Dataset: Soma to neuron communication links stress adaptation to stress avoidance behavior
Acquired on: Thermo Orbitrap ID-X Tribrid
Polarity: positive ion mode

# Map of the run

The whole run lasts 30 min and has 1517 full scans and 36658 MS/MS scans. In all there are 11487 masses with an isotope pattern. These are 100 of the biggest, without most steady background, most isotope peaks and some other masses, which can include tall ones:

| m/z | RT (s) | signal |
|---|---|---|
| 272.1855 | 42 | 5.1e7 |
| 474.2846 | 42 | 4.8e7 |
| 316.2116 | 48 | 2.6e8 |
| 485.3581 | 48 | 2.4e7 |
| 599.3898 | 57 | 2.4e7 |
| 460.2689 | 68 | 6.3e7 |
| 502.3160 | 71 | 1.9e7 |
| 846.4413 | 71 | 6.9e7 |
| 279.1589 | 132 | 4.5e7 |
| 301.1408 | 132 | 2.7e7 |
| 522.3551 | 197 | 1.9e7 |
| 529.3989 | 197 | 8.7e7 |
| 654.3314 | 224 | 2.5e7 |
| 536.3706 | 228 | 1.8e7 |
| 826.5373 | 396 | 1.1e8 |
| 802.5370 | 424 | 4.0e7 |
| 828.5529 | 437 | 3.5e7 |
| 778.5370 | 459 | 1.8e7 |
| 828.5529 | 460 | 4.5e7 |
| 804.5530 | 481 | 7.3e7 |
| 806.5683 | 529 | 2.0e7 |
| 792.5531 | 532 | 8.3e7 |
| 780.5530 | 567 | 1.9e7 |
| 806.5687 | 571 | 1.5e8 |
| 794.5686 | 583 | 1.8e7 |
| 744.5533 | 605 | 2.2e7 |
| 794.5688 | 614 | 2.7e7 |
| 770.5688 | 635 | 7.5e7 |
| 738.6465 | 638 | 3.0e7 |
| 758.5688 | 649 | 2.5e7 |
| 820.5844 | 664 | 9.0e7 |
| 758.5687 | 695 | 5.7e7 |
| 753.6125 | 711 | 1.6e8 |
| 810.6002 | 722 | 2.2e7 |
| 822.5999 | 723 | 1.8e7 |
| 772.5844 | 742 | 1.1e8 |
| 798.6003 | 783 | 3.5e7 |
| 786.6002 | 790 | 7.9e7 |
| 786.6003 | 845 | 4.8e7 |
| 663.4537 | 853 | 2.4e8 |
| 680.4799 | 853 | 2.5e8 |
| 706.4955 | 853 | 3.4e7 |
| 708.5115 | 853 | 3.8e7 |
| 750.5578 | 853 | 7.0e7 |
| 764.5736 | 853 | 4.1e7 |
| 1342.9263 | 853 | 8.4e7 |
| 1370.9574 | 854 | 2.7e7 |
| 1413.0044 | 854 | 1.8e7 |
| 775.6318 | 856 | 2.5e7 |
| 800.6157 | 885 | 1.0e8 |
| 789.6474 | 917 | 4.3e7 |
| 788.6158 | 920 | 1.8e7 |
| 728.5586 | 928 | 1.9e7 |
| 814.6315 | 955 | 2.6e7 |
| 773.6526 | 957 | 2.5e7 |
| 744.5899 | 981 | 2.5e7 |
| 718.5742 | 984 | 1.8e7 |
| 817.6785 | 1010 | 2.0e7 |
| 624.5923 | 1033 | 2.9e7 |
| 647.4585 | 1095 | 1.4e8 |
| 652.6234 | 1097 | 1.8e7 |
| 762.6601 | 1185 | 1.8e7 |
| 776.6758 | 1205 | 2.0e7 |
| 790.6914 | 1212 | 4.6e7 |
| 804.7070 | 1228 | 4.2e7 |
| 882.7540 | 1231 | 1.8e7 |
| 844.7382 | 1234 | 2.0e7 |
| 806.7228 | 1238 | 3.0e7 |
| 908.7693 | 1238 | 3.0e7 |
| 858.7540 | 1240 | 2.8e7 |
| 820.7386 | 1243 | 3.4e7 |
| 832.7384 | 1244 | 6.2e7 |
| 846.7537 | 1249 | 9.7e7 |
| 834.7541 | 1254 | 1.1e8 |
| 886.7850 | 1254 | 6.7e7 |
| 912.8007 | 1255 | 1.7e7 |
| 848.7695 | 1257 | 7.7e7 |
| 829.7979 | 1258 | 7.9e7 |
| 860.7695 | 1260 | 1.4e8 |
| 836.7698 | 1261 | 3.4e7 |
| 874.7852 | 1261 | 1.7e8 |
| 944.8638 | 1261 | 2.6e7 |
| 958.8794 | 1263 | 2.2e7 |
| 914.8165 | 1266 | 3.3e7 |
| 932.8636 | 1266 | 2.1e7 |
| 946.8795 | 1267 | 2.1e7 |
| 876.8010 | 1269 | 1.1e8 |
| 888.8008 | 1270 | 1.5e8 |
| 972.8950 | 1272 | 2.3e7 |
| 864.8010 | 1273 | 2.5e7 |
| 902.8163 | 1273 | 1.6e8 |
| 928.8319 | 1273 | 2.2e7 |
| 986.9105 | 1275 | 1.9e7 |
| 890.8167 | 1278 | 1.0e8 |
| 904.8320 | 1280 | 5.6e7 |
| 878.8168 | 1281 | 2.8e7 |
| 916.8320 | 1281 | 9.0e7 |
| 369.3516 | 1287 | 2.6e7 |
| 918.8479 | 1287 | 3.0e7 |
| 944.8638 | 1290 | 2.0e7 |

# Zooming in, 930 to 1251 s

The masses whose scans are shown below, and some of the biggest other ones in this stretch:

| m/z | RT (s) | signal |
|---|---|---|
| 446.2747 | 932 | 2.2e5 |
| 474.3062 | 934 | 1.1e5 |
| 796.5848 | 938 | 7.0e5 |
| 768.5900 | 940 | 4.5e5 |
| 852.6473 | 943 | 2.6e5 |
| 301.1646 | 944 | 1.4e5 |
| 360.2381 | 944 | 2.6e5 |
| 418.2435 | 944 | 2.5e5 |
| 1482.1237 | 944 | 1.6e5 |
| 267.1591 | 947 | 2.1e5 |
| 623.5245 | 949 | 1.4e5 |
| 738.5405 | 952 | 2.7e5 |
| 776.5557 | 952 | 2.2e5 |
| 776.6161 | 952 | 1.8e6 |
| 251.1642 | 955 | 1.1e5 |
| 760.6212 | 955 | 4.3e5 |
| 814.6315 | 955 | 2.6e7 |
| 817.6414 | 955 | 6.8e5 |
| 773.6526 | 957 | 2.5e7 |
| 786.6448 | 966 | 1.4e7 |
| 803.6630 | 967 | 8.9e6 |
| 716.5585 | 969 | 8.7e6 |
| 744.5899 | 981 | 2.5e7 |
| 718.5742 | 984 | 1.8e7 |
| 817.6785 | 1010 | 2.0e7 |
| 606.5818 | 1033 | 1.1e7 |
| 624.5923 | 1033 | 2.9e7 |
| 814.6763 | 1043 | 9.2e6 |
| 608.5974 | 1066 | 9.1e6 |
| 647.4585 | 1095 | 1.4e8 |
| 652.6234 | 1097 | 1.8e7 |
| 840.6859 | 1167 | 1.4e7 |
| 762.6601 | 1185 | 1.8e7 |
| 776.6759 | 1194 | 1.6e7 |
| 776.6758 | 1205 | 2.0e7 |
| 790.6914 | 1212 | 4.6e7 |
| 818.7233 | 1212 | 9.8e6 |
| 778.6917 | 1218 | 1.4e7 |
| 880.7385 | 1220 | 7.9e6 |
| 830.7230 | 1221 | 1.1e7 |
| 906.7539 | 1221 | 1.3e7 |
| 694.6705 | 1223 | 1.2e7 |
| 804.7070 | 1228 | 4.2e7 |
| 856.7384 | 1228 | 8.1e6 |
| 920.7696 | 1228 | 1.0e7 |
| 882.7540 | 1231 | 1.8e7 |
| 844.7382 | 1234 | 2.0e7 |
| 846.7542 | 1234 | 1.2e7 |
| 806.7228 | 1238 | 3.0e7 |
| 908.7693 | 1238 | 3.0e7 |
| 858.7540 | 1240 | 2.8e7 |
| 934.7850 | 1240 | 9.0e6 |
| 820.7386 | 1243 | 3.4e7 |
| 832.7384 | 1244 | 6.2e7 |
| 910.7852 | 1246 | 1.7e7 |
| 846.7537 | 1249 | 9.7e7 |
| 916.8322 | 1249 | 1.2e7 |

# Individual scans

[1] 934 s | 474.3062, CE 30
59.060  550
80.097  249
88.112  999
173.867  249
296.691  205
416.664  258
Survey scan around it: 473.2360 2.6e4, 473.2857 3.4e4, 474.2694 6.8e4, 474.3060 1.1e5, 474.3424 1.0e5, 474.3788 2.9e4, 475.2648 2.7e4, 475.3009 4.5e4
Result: By mass alone: 88.112 C5H14N+, 59.060 C2H7N2+. No formula scored well. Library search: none. The spectrum may be mixed.

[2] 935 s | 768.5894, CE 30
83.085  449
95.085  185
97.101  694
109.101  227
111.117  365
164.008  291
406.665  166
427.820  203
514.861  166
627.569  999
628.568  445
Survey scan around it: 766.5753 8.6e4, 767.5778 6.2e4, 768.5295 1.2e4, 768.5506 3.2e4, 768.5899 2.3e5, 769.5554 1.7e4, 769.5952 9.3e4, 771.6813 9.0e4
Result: Ion formula C44H83NO7P+; adduct and structure open. Likely class: Glycerophospholipids.

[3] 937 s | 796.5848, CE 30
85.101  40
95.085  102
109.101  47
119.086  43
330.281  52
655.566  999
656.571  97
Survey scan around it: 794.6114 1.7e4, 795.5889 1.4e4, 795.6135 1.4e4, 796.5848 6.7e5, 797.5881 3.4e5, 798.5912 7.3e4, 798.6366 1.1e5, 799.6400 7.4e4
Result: Level 3: PE 40:4 | C45H82NO8P | [M+H]+. Sum composition; the individual chains are not resolved.

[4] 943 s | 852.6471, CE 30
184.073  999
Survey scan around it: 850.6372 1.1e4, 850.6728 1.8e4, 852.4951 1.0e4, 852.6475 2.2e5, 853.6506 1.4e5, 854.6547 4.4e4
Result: Ion formula C49H91NO8P+; adduct and structure open. Likely class: Glycerophospholipids.

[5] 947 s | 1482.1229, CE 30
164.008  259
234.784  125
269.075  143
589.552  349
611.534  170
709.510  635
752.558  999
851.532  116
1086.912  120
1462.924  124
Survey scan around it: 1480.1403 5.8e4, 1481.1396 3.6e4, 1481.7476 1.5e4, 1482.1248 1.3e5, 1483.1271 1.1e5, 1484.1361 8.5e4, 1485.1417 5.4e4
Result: Ion formula probably C82H160N2NaO14P2+. Another ion of the same compound would help confirm this. Much of the strong signal is not assigned to this ion.

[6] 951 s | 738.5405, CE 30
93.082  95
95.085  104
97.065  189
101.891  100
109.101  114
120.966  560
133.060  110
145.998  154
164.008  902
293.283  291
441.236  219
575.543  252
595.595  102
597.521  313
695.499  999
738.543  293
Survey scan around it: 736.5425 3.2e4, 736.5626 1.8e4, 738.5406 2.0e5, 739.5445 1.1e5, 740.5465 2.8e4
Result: Likely formula C40H78NO7P ([M+Na]+, ion C40H78NNaO7P+). Likely class: Glycerophospholipids.

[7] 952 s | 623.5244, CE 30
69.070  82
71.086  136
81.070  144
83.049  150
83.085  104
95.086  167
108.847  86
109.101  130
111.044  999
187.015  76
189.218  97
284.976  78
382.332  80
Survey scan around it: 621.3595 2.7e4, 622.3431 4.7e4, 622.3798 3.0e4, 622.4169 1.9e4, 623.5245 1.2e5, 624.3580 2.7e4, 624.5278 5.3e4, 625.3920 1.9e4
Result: Likely formula C38H70O6 ([M+H]+, ion C38H71O6+).
Candidates, with the chance of each:
- CCCCCCCCCCCCCCCC(=O)OC1COC2C(OC(=O)CCCCCCCCCCCCCCC)COC12 as [M+H]+ (0.46)
- CC(C)CCCCCCCCCCCCC(=O)OC(CO)C1OCC(O)C1OC(=O)CCCCCCCCCCCCC(C)C as [M+H-H2O]+ (0.10)
- CCCCCCCCCCCCCCCC(=O)OC(CO)C1OCC(O)C1OC(=O)CCCCCCCCCCCCCCC as [M+H-H2O]+ (0.08)
- something else (0.36)

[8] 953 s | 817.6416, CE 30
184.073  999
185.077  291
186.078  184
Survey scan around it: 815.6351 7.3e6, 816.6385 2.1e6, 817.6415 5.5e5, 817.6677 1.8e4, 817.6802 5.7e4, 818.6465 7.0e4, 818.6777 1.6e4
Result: Ion formula C45H90N2O8P+; adduct and structure open. Another ion of the same compound would help confirm this.

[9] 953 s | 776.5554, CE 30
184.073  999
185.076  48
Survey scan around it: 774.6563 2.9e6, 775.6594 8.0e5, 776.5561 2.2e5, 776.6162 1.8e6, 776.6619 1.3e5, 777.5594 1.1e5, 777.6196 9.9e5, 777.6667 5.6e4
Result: Ion formula C43H80NNaO7P+; adduct and structure open. Another ion of the same compound would help confirm this.

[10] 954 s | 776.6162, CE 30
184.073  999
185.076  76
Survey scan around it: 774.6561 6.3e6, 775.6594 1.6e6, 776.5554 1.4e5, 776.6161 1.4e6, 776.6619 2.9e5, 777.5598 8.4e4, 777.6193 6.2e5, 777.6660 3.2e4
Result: [M+H]+ of PC 35:0, C43H86NO8P (rule-based lipid annotation).

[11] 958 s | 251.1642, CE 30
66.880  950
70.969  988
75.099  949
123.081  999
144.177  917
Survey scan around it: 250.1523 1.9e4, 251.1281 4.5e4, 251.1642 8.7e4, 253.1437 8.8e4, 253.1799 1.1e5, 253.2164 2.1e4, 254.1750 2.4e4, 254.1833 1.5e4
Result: Ion formula probably C15H23O3+. Much of the strong signal is not assigned to this ion.

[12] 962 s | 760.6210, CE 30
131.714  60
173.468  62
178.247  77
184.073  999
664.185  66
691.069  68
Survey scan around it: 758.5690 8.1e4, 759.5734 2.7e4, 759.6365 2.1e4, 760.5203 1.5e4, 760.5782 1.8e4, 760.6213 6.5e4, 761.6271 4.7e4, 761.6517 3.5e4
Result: Probably PC O-35:1, C43H86NO7P, as [M+H]+.

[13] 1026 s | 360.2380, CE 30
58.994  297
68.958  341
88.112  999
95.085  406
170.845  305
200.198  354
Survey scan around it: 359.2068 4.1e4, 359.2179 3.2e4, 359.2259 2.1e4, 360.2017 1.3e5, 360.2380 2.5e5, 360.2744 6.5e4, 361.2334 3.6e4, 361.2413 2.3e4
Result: Ion formula probably C18H34NO6+. This scan alone may not settle the call.

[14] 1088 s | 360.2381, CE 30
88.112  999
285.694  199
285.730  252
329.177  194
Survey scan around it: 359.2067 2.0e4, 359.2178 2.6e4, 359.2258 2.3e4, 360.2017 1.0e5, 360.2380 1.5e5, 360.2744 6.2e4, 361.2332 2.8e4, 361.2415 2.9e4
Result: Ion formula probably C18H34NO6+. This scan alone may not settle the call. The spectrum may be mixed.

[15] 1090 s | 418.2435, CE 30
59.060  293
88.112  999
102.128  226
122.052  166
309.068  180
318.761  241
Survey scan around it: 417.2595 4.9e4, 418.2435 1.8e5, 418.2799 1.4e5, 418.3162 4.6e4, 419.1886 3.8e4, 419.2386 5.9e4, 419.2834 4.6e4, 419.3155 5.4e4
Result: By mass alone: 102.128 C6H16N+, 88.112 C5H14N+, 59.060 C2H7N2+. No formula scored well. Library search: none. The spectrum may be mixed.

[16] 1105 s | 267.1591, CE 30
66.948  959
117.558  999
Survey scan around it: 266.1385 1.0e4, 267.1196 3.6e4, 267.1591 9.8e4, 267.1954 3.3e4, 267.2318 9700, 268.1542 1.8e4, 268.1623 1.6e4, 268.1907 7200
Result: Ion formula probably C15H23O4+. This scan alone may not settle the call. Much of the strong signal is not assigned to this ion.

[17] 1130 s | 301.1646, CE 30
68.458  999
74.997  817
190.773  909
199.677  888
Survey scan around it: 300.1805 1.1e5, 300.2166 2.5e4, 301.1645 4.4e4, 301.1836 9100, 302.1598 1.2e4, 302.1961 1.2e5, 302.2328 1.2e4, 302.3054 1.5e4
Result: Ion formula probably C15H25O6+. Another ion of the same compound would help confirm this. Much of the strong signal is not assigned to this ion.

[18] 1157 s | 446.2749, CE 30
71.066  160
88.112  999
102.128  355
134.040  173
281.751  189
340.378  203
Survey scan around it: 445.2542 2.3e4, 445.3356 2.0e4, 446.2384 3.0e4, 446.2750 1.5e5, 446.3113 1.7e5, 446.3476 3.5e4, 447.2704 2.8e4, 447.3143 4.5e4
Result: By mass alone: 102.128 C6H16N+, 88.112 C5H14N+. No formula scored well. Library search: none. The spectrum may be mixed.

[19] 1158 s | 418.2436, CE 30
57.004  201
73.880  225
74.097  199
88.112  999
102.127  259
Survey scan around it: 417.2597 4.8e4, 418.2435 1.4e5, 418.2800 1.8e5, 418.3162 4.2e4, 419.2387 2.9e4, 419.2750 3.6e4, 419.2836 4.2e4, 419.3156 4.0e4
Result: By mass alone: 102.127 C6H16N+, 88.112 C5H14N+, 74.097 C4H12N+. Formula candidates: C20H36NO8+ 0.68. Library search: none. The spectrum may be mixed.

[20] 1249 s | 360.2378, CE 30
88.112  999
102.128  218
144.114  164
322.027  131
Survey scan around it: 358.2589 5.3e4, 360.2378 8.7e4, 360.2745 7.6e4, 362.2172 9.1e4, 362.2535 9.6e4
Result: Ion formula probably C18H34NO6+. This scan alone may not settle the call.

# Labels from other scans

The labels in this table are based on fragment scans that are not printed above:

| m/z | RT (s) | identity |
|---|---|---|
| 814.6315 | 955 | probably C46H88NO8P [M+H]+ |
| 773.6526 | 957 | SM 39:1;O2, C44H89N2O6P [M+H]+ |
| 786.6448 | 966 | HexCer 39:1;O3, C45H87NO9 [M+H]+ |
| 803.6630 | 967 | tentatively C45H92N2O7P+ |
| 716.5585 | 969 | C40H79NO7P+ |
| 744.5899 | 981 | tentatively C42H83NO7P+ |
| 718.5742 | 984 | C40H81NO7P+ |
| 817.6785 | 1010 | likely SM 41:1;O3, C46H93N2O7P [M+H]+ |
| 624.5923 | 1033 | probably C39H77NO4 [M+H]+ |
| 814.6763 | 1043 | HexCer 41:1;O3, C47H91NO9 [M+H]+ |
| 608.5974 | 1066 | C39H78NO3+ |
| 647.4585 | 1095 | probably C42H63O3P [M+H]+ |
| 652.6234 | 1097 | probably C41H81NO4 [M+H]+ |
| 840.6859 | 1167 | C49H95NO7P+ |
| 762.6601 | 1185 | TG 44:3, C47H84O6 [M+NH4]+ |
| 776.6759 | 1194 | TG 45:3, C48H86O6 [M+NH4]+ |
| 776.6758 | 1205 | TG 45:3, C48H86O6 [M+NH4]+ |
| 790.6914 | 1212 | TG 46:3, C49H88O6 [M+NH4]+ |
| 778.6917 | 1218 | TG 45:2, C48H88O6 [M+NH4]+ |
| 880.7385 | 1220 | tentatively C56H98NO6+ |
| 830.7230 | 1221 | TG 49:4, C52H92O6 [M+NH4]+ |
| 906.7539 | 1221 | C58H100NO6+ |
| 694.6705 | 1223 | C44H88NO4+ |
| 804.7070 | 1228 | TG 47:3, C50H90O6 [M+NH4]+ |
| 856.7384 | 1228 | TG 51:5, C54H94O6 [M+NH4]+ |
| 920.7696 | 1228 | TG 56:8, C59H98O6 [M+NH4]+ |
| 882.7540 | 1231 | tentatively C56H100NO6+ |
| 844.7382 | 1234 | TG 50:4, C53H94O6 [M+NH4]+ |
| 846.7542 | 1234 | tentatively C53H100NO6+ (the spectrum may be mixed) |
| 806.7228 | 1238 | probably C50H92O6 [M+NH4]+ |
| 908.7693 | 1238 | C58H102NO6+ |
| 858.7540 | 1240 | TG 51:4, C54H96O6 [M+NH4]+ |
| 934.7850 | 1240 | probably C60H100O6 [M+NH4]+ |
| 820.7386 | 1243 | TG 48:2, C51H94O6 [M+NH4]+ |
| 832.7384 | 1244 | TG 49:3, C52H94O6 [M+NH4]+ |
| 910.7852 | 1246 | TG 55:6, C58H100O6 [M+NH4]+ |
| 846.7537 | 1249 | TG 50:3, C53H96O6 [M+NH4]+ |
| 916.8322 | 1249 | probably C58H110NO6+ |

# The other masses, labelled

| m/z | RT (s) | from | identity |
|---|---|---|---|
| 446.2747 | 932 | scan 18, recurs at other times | no label (perhaps background, or a peak's tail) |
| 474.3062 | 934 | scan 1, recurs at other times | no label (perhaps background, or a peak's tail) |
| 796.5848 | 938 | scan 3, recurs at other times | PE 40:4, C45H82NO8P [M+H]+ (perhaps background, or a peak's tail) |
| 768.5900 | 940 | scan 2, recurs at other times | C44H83NO7P+ (perhaps background, or a peak's tail) |
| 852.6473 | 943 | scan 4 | C49H91NO8P+ |
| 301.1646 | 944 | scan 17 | tentatively C15H25O6+ (the spectrum may be mixed) |
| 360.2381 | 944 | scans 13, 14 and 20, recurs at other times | tentatively C18H34NO6+ (perhaps background, or a peak's tail) |
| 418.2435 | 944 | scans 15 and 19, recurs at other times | no label (perhaps background, or a peak's tail) |
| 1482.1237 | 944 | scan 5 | tentatively C82H160N2NaO14P2+ (the spectrum may be mixed) |
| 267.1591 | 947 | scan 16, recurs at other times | tentatively C15H23O4+ (the spectrum may be mixed) (perhaps background, or a peak's tail) |
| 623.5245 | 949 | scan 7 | probably C38H70O6 [M+H]+ |
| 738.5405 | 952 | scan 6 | probably C40H78NO7P [M+Na]+ |
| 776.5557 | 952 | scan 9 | probably C43H80NNaO7P+ |
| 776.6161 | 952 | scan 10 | PC 35:0, C43H86NO8P [M+H]+ |
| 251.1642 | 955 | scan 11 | tentatively C15H23O3+ (the spectrum may be mixed) |
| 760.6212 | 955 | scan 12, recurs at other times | likely PC O-35:1, C43H86NO7P [M+H]+ (perhaps background, or a peak's tail) |
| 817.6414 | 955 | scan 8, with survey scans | probably an isotope peak of 814.6315, and not the ion that its scan alone suggests |
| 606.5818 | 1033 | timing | probably [M+H-H2O]+ of the molecule that gives 624.5923 (C39H77NO4) |
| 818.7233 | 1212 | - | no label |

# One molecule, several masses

- At 1033 s, 2 masses probably come from one molecule, C39H77NO4: 624.5923 [M+H]+ and 606.5818 [M+H-H2O]+.